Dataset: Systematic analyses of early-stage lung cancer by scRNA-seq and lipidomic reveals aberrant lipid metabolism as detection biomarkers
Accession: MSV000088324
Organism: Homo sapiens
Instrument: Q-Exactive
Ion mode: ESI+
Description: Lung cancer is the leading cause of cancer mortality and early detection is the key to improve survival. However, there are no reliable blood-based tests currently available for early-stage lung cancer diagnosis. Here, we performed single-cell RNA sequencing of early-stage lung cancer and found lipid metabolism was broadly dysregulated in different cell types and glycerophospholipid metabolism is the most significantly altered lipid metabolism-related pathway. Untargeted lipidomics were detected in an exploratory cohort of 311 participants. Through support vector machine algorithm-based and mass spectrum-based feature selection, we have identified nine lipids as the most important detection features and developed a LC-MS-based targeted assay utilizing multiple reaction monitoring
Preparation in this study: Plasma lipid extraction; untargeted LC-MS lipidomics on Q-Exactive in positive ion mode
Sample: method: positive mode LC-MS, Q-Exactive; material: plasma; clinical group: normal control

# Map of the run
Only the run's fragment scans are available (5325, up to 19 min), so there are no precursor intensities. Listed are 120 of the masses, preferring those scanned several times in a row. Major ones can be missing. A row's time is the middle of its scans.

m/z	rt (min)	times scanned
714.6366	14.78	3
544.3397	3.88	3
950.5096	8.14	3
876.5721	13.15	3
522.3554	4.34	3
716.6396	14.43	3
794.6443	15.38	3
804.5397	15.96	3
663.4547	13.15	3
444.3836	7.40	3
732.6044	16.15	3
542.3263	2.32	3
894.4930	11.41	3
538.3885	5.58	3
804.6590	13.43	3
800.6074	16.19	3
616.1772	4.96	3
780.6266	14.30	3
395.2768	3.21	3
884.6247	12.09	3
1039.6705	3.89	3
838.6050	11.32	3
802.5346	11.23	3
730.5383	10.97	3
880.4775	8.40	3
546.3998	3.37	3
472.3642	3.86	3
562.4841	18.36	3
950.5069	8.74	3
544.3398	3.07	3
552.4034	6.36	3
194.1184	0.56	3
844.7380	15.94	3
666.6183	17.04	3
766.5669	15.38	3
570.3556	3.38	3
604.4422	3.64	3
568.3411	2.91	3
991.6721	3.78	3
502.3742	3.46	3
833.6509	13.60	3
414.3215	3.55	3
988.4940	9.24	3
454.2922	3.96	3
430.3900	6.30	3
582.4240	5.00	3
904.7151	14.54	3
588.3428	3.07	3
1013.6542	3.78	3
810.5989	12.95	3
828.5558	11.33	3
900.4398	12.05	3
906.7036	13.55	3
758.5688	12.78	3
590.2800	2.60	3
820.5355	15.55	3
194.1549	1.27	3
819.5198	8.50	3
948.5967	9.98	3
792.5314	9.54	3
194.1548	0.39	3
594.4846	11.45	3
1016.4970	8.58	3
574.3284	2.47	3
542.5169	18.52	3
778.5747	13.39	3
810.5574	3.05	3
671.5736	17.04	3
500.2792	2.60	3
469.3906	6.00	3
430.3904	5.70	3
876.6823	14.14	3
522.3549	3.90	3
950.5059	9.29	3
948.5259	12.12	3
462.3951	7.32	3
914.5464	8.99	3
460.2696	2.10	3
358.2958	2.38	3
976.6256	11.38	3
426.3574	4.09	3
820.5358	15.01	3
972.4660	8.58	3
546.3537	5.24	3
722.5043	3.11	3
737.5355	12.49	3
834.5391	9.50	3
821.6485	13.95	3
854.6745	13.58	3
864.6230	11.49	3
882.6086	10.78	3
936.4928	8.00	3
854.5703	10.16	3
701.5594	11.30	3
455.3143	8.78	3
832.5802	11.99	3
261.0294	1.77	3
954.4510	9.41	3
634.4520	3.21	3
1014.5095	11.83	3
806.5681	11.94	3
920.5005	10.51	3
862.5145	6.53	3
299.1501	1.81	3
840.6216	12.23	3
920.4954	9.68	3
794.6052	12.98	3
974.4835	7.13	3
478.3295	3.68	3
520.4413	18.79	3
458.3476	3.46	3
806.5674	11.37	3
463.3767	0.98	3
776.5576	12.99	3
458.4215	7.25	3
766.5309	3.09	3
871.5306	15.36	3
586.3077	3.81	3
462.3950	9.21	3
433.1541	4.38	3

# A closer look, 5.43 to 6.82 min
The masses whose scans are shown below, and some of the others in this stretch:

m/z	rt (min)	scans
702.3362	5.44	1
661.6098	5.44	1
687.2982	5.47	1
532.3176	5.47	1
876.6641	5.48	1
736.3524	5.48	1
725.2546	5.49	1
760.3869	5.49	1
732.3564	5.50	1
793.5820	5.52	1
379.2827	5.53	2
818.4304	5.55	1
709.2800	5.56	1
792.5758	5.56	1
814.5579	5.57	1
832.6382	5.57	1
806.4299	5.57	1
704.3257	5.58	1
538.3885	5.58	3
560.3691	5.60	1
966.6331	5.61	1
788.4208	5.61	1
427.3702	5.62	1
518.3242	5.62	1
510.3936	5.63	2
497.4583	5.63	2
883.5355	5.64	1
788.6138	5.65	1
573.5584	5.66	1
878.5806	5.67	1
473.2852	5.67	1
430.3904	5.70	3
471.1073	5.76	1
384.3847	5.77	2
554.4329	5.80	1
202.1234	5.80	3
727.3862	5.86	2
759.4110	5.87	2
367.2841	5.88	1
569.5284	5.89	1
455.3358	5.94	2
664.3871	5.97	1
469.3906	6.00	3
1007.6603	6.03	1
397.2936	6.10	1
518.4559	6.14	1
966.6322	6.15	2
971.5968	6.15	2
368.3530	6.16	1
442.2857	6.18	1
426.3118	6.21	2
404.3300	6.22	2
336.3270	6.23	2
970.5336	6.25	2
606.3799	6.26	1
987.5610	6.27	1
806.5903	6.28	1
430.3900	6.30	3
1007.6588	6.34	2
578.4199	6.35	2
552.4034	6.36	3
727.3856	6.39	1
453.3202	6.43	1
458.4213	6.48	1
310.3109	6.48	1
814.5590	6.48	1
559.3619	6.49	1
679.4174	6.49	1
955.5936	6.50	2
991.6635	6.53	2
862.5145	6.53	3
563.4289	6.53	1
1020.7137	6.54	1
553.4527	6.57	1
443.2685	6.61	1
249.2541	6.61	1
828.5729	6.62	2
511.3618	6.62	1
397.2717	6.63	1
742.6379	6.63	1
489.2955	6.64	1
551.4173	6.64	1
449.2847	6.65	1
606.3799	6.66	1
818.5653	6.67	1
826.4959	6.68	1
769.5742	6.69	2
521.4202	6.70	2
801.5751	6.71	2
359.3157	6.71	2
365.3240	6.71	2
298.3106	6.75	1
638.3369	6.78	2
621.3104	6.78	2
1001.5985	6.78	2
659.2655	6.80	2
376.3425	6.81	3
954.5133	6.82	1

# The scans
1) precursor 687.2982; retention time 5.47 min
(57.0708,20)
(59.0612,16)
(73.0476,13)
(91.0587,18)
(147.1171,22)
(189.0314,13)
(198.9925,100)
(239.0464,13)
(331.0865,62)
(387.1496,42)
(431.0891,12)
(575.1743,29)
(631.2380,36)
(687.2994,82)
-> Neutral losses: C4H8 to 631.2380. Low-mass fragments fit 59.0612 C2H7N2+, 57.0708 C4H9+.

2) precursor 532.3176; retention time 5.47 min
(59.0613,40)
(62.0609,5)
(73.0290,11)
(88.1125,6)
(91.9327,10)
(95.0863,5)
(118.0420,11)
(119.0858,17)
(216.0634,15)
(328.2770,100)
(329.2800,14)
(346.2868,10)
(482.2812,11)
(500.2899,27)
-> Low-mass fragments fit 119.0858 C9H11+, 88.1125 C5H14N+, 73.0290 C3H5O2+, 59.0613 C2H7N2+. Formula candidates: C32H42N3O4+ 0.12.

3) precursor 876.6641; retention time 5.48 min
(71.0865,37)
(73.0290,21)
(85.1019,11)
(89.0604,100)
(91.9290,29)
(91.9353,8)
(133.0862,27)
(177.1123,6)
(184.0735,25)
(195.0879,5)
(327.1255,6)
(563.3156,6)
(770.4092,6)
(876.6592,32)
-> [M+NH4]+ of C44H90O15; probably CCCCCCCCCCCCCCCCOCCOCCOCCOCCOCCOCCOCCOCCOCCOCCOCCOCCOCCOCCO or a near isomer. Estimated probability 0.71.
Peak formulas, by exact mass:
  876.6592: C44H94NO15+ precursor
  327.1255: C19H19O5+
  195.0879: C7H15O6+
  177.1123: C8H17O4+
  133.0862: C6H13O3+
  89.0604: C4H9O2+
  85.1019: C6H13+
  73.0290: C3H5O2+
  71.0865: C5H11+

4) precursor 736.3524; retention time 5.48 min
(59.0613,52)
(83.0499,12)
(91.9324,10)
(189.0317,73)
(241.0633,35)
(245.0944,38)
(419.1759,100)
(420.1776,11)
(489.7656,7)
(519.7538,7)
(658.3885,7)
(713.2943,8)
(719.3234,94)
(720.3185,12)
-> Low-mass fragments fit 59.0613 C2H7N2+. Formula candidates: C32H54N3O16+ 0.18.

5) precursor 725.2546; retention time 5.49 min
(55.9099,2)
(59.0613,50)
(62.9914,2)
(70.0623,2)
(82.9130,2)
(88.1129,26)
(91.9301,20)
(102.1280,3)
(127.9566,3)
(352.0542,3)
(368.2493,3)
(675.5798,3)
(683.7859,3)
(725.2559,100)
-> Low-mass fragments fit 102.1280 C6H16N+, 88.1129 C5H14N+, 59.0613 C2H7N2+.

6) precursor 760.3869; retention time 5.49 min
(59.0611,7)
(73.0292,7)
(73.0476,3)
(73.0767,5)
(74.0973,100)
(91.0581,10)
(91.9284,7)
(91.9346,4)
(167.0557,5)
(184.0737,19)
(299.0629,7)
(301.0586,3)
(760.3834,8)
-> Low-mass fragments fit 74.0973 C4H12N+, 73.0767 C3H9N2+, 73.0292 C3H5O2+, 59.0611 C2H7N2+.

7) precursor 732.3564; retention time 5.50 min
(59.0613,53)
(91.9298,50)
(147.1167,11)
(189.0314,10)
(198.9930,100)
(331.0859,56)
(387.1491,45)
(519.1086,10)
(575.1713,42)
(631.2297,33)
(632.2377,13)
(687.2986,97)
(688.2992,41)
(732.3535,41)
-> Neutral losses: C2H7N to 687.2986. Low-mass fragments fit 59.0613 C2H7N2+.

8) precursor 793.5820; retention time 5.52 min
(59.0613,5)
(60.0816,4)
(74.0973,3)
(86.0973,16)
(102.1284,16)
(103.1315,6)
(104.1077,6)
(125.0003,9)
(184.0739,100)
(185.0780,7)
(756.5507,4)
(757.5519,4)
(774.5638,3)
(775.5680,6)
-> A weak lead: PC 34:1;O2, C42H82NO10P, [M+H]+. The selected precursor is its M+1 isotope peak. Estimated probability 0.67.

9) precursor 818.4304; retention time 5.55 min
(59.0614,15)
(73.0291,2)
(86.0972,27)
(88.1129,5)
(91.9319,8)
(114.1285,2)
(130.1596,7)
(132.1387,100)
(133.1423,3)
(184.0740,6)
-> Low-mass fragments fit 132.1387 C7H18NO+, 130.1596 C8H20N+, 86.0972 C5H12N+, 59.0614 C2H7N2+.

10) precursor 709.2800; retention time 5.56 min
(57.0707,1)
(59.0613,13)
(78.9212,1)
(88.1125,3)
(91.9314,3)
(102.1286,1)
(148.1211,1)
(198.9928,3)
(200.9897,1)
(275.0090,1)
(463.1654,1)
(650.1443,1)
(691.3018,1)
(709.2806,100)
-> Low-mass fragments fit 102.1286 C6H16N+, 88.1125 C5H14N+, 59.0613 C2H7N2+, 57.0707 C4H9+.

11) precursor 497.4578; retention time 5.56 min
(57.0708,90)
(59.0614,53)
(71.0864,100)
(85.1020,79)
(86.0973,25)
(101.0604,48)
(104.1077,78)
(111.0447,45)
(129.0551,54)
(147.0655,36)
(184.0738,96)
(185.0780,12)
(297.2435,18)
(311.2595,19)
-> Low-mass fragments fit 104.1077 C5H14NO+, 86.0973 C5H12N+, 85.1020 C6H13+, 71.0864 C5H11+, 59.0614 C2H7N2+, 57.0708 C4H9+. Commonly read as 104.1077 (choline), though other structures fit.

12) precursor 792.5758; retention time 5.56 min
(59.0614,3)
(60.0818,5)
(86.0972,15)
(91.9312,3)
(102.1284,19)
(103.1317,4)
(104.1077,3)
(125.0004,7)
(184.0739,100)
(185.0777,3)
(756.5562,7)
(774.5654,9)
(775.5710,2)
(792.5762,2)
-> Lipid PC 34:1;O2 (C42H82NO10P, [M+H]+); chains and positions are not fixed. Estimated probability 0.94.
Peak formulas, by exact mass:
  792.5762: C42H83NO10P+ precursor
  774.5654: C42H81NO9P+ loss of H2O
  756.5562: C42H79NO8P+ loss of 2 H2O
  125.0004: C2H6O4P+
  102.1284: C6H16N+
  86.0972: C5H12N+
  60.0818: C3H10N+

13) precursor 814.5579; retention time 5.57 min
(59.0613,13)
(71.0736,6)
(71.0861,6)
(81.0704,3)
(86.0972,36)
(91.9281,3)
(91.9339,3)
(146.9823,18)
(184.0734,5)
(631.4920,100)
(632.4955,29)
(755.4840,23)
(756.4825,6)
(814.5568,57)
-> Appears at about the same time as scan 12, and the two masses fit one molecule, C42H82NO10P, as [M+H]+ there and [M+Na]+ here. Likely the lipid PC 34:1;O2 (C42H82NO10P, [M+Na]+). Estimated probability 0.79.
Peak formulas, by exact mass:
  814.5568: C42H82NNaO10P+ precursor
  756.4825: C38H72NNaO10P+ loss of C4H10
  755.4840: C39H73NaO10P+ loss of C3H9N
  146.9823: C2H5NaO4P+
  86.0972: C5H12N+
  71.0861: C5H11+

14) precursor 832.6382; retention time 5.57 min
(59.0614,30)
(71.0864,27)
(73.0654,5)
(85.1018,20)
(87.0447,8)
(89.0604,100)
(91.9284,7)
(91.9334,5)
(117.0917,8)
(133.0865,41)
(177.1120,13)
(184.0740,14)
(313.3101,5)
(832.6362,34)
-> [M+NH4]+ of C42H86O14; probably CCCCCCCCCCCCCCCCOCCOCCOCCOCCOCCOCCOCCOCCOCCOCCOCCOCCOCCO or a near isomer. Estimated probability 0.74.
Peak formulas, by exact mass:
  832.6362: C42H90NO14+ precursor
  313.3101: C20H41O2+
  177.1120: C8H17O4+
  133.0865: C6H13O3+
  117.0917: C6H13O2+
  89.0604: C4H9O2+
  87.0447: C4H7O2+
  85.1018: C6H13+
  73.0654: C4H9O+
  71.0864: C5H11+

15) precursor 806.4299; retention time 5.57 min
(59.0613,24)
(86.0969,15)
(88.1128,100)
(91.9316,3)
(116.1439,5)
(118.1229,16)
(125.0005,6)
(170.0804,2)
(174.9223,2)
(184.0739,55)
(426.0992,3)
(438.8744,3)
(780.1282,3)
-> Low-mass fragments fit 118.1229 C6H16NO+, 88.1128 C5H14N+, 86.0969 C5H12N+, 59.0613 C2H7N2+.

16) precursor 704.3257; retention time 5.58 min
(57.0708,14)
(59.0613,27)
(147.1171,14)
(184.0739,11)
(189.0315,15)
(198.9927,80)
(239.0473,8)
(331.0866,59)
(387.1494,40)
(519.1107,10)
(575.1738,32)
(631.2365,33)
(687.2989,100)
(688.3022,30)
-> Low-mass fragments fit 59.0613 C2H7N2+, 57.0708 C4H9+.

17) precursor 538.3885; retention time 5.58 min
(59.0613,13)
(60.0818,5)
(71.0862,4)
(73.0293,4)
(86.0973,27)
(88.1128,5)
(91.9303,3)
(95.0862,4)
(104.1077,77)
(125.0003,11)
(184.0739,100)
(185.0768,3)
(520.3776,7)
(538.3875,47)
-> lysophosphatidylcholine; LPC 19:0; C27H56NO7P; [M+H]+. The spectrum gives chain length, not branching or attachment site.
Peak formulas, by exact mass:
  538.3875: C27H57NO7P+ precursor
  520.3776: C27H55NO6P+ loss of H2O
  125.0003: C2H6O4P+
  104.1077: C5H14NO+
  88.1128: C5H14N+
  86.0973: C5H12N+
  73.0293: C3H5O2+
  60.0818: C3H10N+

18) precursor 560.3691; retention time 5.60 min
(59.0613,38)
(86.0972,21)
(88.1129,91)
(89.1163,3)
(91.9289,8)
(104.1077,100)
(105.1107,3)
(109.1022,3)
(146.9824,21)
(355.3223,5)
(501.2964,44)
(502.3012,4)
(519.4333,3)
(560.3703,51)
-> Comes out with scan 17, and together they fit one molecule, C27H56NO7P, as [M+H]+ there and [M+Na]+ here. A weak lead: LPC 19:0, C27H56NO7P, [M+Na]+. Estimated probability 0.59.
Peak formulas, by exact mass:
  560.3703: C27H56NNaO7P+ precursor
  501.2964: C24H47NaO7P+ loss of C3H9N
  355.3223: C22H43O3+
  146.9824: C2H5NaO4P+
  104.1077: C5H14NO+
  88.1129: C5H14N+
  86.0972: C5H12N+

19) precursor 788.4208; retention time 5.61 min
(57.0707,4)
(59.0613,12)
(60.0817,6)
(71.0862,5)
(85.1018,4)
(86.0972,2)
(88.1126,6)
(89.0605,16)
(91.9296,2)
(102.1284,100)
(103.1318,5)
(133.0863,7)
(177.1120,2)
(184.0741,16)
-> Low-mass fragments fit 102.1284 C6H16N+, 89.0605 C4H9O2+, 88.1126 C5H14N+, 60.0817 C3H10N+, 59.0613 C2H7N2+. Commonly read as 89.0605 (polyethylene glycol unit), though other structures fit.

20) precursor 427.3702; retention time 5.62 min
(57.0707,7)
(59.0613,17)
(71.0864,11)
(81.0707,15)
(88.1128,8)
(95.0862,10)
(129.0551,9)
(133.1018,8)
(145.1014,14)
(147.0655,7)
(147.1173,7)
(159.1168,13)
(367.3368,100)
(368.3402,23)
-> Low-mass fragments fit 147.1173 C11H15+, 133.1018 C10H13+, 95.0862 C7H11+, 88.1128 C5H14N+, 81.0707 C6H9+, 71.0864 C5H11+, 59.0613 C2H7N2+, 57.0707 C4H9+. Formula candidates: C28H47N2O+ 0.11.

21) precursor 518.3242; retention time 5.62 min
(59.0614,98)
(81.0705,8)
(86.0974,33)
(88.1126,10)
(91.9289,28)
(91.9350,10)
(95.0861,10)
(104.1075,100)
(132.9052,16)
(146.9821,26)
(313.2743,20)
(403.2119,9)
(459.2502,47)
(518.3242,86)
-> A weak lead: LPC 16:0, C24H50NO7P, [M+Na]+. Estimated probability 0.68.
Peak formulas, by exact mass:
  518.3242: C24H50NNaO7P+ precursor
  459.2502: C21H41NaO7P+ loss of C3H9N
  313.2743: C19H37O3+
  146.9821: C2H5NaO4P+
  104.1075: C5H14NO+
  95.0861: C7H11+
  88.1126: C5H14N+
  86.0974: C5H12N+
  81.0705: C6H9+

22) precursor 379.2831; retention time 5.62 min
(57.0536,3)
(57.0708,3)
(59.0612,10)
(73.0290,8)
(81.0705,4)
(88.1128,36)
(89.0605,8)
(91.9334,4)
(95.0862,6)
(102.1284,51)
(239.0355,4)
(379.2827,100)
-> Low-mass fragments fit 102.1284 C6H16N+, 95.0862 C7H11+, 89.0605 C4H9O2+, 88.1128 C5H14N+, 81.0705 C6H9+, 73.0290 C3H5O2+, 59.0612 C2H7N2+, 57.0708 C4H9+. Commonly read as 89.0605 (polyethylene glycol unit), though other structures fit.

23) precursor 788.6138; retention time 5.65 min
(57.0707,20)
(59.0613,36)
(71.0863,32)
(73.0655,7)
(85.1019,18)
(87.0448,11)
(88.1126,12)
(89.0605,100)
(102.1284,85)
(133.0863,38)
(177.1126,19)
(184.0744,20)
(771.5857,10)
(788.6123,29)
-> Tentative composition C40H86NO13+. Estimated probability 0.64.
Peak formulas, by exact mass:
  788.6123: C40H86NO13+ precursor
  771.5857: C40H83O13+ loss of NH3
  177.1126: C8H17O4+
  133.0863: C6H13O3+
  89.0605: C4H9O2+
  87.0448: C4H7O2+
  85.1019: C6H13+
  73.0655: C4H9O+
  71.0863: C5H11+
  57.0707: C4H9+

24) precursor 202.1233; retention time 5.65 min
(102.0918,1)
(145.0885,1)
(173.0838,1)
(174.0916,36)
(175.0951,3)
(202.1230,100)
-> Tentatively 6-ethoxy-2,4-dimethylquinoline, CCOc1ccc2nc(C)cc(C)c2c1 (C13H15NO, [M+H]+). Estimated probability 0.67. Likely class: Quinolines and derivatives.
Peak formulas, by exact mass:
  202.1230: C13H16NO+ precursor
  174.0916: C11H12NO+ loss of C2H4
Chance of each structure for C13H15NO [M+H]+:
  6-ethoxy-2,4-dimethylquinoline, CCOc1ccc2nc(C)cc(C)c2c1 (0.67)
  other (0.33)

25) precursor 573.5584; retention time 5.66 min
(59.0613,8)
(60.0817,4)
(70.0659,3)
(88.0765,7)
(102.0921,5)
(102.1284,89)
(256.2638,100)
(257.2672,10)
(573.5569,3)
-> Low-mass fragments fit 102.1284 C6H16N+, 88.0765 C4H10NO+, 59.0613 C2H7N2+. Formula candidates: C34H73N2O4+ 0.15.

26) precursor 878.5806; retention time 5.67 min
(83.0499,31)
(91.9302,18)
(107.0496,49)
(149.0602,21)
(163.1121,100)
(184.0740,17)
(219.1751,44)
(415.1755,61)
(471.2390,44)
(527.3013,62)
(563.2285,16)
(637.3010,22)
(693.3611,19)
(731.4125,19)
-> C52H80NO10+; most likely C52H76O10 as [M+NH4]+. No structure assigned. Estimated probability 0.76. Likely class: Benzene and substituted derivatives.
Peak formulas, by exact mass:
  637.3010: C36H45O10+
  527.3013: C31H43O7+
  471.2390: C27H35O7+
  415.1755: C23H27O7+
  219.1751: C15H23O+
  163.1121: C11H15O+
  149.0602: C9H9O2+
  107.0496: C7H7O+
  83.0499: C5H7O+

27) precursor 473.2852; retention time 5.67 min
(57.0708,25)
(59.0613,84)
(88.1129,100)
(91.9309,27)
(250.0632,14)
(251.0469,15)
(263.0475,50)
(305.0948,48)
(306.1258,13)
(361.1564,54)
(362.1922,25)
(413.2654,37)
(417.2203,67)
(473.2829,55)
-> Neutral losses: C2H4O2 to 413.2654. Low-mass fragments fit 88.1129 C5H14N+, 59.0613 C2H7N2+, 57.0708 C4H9+.

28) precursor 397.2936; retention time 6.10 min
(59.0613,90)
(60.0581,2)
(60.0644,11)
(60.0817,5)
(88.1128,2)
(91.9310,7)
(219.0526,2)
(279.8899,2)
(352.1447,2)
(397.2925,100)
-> Low-mass fragments fit 60.0817 C3H10N+, 59.0613 C2H7N2+.

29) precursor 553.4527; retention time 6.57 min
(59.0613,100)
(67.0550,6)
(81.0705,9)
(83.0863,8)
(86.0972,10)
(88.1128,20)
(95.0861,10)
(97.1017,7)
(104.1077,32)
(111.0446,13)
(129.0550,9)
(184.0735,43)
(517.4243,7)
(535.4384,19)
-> Low-mass fragments fit 104.1077 C5H14NO+, 97.1017 C7H13+, 95.0861 C7H11+, 88.1128 C5H14N+, 86.0972 C5H12N+, 83.0863 C6H11+, 81.0705 C6H9+, 67.0550 C5H7+, 59.0613 C2H7N2+. Commonly read as 104.1077 (choline), though other structures fit.

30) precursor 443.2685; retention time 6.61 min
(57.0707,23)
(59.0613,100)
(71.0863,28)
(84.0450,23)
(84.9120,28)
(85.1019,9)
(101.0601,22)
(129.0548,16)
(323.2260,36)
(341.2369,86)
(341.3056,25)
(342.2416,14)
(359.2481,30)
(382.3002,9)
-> Low-mass fragments fit 85.1019 C6H13+, 84.0450 C4H6NO+, 71.0863 C5H11+, 59.0613 C2H7N2+, 57.0707 C4H9+. Commonly read as 84.0450 (glutamate or glutamine fragment), though other structures fit. Formula candidates: C21H39N4O4S+ 0.20.

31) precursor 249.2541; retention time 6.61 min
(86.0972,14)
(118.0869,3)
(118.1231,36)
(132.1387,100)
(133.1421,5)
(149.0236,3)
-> Low-mass fragments fit 132.1387 C7H18NO+, 118.1231 C6H16NO+.

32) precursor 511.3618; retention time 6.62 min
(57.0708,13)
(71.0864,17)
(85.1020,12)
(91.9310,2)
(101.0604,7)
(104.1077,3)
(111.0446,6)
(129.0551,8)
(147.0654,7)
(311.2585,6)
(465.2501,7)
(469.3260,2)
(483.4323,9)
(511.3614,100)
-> Low-mass fragments fit 104.1077 C5H14NO+, 85.1020 C6H13+, 71.0864 C5H11+, 57.0708 C4H9+. Commonly read as 104.1077 (choline), though other structures fit.

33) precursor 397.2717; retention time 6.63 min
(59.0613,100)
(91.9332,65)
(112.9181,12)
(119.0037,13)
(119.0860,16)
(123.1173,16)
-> Tentative composition C21H42KO4+. This ion alone may not settle the call. Some main peaks are unassigned, so the spectrum may be mixed.

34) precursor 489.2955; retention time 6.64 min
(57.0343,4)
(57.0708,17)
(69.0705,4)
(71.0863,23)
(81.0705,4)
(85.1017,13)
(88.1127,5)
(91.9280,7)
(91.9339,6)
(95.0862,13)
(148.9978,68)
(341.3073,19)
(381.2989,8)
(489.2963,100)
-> C23H47NaO7P+; most likely C23H47O7P as [M+Na]+. No structure assigned. Estimated probability 0.98.
Peak formulas, by exact mass:
  489.2963: C23H47NaO7P+ precursor
  381.2989: C21H42NaO4+
  341.3073: C21H41O3+
  148.9978: C2H7NaO4P+
  95.0862: C7H11+
  85.1017: C6H13+
  81.0705: C6H9+
  71.0863: C5H11+
  69.0705: C5H9+
  57.0708: C4H9+
  57.0343: C3H5O+
Chance of each structure for C23H47O7P [M+Na]+:
  CCCCCCCCCCCCCCCCCC(=O)OCC(O)COP(=O)(OC)OC (in silico) (0.13)
  CCCCCCCCCCCCCCCCCC(=O)OCC(O)COP(=O)(O)OCC (in silico) (0.07)
  other (0.80)

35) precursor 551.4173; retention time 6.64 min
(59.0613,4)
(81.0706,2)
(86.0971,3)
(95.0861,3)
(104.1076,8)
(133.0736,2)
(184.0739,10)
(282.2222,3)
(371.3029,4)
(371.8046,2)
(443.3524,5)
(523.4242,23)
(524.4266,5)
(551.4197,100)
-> Tentative composition C28H60N2O6P+. Estimated probability 0.75.
Peak formulas, by exact mass:
  551.4197: C28H60N2O6P+ precursor
  523.4242: C27H60N2O5P+ loss of CO
  104.1076: C5H14NO+
  95.0861: C7H11+
  86.0971: C5H12N+
  81.0706: C6H9+
  59.0613: C2H7N2+
Chance of each structure for C28H59N2O6P [M+H]+:
  CCCCCCCCCCCCCCCCCC(=O)NCC(COP(=O)([O-])OCC[N+](C)(C)C)OCC (0.17)
  other (0.83)

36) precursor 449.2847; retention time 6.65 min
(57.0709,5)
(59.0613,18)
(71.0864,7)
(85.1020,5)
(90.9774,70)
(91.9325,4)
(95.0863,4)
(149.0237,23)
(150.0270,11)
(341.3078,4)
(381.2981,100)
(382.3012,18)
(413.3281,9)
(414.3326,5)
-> Low-mass fragments fit 71.0864 C5H11+, 59.0613 C2H7N2+, 57.0709 C4H9+.

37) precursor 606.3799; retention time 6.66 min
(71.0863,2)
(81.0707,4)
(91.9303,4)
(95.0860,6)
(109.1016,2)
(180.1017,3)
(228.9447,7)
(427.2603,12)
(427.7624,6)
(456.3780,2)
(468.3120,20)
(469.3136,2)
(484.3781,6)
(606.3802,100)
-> Low-mass fragments fit 109.1016 C8H13+, 95.0860 C7H11+, 81.0707 C6H9+, 71.0863 C5H11+.

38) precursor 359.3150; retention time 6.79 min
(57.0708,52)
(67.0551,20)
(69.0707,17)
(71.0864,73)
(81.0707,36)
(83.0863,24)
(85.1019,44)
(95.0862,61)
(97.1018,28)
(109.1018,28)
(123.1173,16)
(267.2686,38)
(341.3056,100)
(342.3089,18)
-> Lipid MG 18:0 (C21H42O4, [M+H]+), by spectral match. Branching and the place of the chain on the backbone are not determined.
Peak formulas, by exact mass:
  341.3056: C21H41O3+ loss of H2O
  267.2686: C18H35O+ loss of C3H8O3
  123.1173: C9H15+
  109.1018: C8H13+
  97.1018: C7H13+
  95.0862: C7H11+
  85.1019: C6H13+
  83.0863: C6H11+
  81.0707: C6H9+
  71.0864: C5H11+
  69.0707: C5H9+
  67.0551: C5H7+
  57.0708: C4H9+

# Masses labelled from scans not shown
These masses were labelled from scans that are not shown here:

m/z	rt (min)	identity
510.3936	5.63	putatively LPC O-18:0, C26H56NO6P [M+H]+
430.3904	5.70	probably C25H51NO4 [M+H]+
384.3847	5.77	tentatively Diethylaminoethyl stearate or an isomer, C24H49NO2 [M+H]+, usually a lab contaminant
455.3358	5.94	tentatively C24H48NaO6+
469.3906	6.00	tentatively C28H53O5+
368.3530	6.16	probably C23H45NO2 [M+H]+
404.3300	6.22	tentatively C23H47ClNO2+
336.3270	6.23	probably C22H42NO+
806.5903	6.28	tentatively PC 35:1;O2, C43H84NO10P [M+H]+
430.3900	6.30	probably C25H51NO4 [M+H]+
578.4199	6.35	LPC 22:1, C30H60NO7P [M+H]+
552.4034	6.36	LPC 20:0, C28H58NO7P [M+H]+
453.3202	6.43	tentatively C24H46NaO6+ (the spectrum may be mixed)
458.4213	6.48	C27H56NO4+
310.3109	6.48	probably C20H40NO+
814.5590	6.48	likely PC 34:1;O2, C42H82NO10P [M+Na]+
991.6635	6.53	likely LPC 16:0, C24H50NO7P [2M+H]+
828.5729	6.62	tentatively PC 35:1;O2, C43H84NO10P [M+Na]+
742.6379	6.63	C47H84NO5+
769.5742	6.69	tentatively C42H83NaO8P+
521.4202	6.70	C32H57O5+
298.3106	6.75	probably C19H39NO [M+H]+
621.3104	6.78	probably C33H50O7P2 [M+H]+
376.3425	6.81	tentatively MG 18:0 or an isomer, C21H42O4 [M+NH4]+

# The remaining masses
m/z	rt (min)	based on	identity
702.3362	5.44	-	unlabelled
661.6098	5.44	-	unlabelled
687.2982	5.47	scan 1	unlabelled
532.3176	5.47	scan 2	unlabelled
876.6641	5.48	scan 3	likely CCCCCCCCCCCCCCCCOCCOCCOCCOCCOCCOCCOCCOCCOCCOCCOCCOCCOCCOCCO or an isomer, C44H90O15 [M+NH4]+, usually a lab contaminant
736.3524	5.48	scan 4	unlabelled
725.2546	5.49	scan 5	unlabelled
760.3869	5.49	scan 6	unlabelled
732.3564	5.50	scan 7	unlabelled
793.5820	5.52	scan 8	perhaps an isotope peak of C42H83NO10P+
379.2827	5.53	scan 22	unlabelled
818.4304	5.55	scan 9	unlabelled
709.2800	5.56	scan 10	unlabelled
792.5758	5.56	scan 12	PC 34:1;O2, C42H82NO10P [M+H]+
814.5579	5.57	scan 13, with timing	probably [M+Na]+ of the molecule that gives 792.5758 (PC 34:1;O2)
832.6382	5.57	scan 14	likely CCCCCCCCCCCCCCCCOCCOCCOCCOCCOCCOCCOCCOCCOCCOCCOCCOCCOCCO or an isomer, C42H86O14 [M+NH4]+, usually a lab contaminant
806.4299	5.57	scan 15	unlabelled
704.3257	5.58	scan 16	unlabelled
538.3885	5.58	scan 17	LPC 19:0, C27H56NO7P [M+H]+
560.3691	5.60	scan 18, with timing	probably [M+Na]+ of the molecule that gives 538.3885 (LPC 19:0)
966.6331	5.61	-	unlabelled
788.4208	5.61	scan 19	unlabelled
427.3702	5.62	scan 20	unlabelled
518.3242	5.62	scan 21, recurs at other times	tentatively LPC 16:0, C24H50NO7P [M+Na]+ (perhaps background, or a peak's tail)
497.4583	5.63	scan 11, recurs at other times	unlabelled (perhaps background, or a peak's tail)
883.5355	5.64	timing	probably [M+Na]+ of the molecule that gives 878.5806 (C52H76O10)
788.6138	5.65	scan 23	tentatively C40H86NO13+
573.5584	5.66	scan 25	unlabelled
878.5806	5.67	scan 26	probably C52H76O10 [M+NH4]+
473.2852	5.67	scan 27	unlabelled
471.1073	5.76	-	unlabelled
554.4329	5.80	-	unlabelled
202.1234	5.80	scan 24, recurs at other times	tentatively 6-ethoxy-2,4-dimethylquinoline, C13H15NO [M+H]+ (perhaps background, or a peak's tail)
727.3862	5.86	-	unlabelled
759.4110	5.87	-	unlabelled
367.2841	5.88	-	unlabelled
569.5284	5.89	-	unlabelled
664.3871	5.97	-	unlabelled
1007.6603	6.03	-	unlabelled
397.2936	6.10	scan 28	unlabelled
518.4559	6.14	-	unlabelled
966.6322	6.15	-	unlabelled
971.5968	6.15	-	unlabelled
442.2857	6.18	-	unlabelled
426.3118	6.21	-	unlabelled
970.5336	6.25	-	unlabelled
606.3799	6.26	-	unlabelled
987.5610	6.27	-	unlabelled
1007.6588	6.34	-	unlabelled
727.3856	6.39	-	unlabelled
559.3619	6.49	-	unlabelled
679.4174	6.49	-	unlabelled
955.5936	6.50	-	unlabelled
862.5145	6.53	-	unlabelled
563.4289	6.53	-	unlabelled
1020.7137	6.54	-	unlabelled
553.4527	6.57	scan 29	unlabelled
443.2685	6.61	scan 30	unlabelled
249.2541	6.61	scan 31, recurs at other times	unlabelled (perhaps background, or a peak's tail)
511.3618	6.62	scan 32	unlabelled
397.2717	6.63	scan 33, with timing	probably [M+K]+ of the molecule that gives 359.3157 (putatively MG 18:0)
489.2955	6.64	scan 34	probably C23H47O7P [M+Na]+
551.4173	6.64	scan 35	tentatively C28H60N2O6P+
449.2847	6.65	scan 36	unlabelled
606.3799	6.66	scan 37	unlabelled
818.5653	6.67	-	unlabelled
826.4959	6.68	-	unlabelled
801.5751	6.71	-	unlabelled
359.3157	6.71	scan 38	putatively MG 18:0, C21H42O4 [M+H]+
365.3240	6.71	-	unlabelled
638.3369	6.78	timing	probably [M+NH4]+ of the molecule that gives 621.3104 (C33H50O7P2)
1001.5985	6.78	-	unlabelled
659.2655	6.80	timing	probably [M+K]+ of the molecule that gives 621.3104 (C33H50O7P2)
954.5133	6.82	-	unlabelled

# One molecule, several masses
- At 5.56 min, 2 masses probably come from one molecule, PC 34:1;O2 (C42H82NO10P): 792.5758 [M+H]+ and 814.5579 [M+Na]+.
- At 5.58 min, 2 masses probably come from one molecule, LPC 19:0 (C27H56NO7P): 538.3885 [M+H]+ and 560.3691 [M+Na]+.
- At 5.67 min, 2 masses probably come from one molecule, C52H76O10: 878.5806 [M+NH4]+ and 883.5355 [M+Na]+.
- At 6.71 min, 2 masses probably come from one molecule, putatively MG 18:0 (C21H42O4): 359.3157 [M+H]+ and 397.2717 [M+K]+.
- At 6.78 min, 3 masses probably come from one molecule, C33H50O7P2: 621.3104 [M+H]+, 638.3369 [M+NH4]+ and 659.2655 [M+K]+.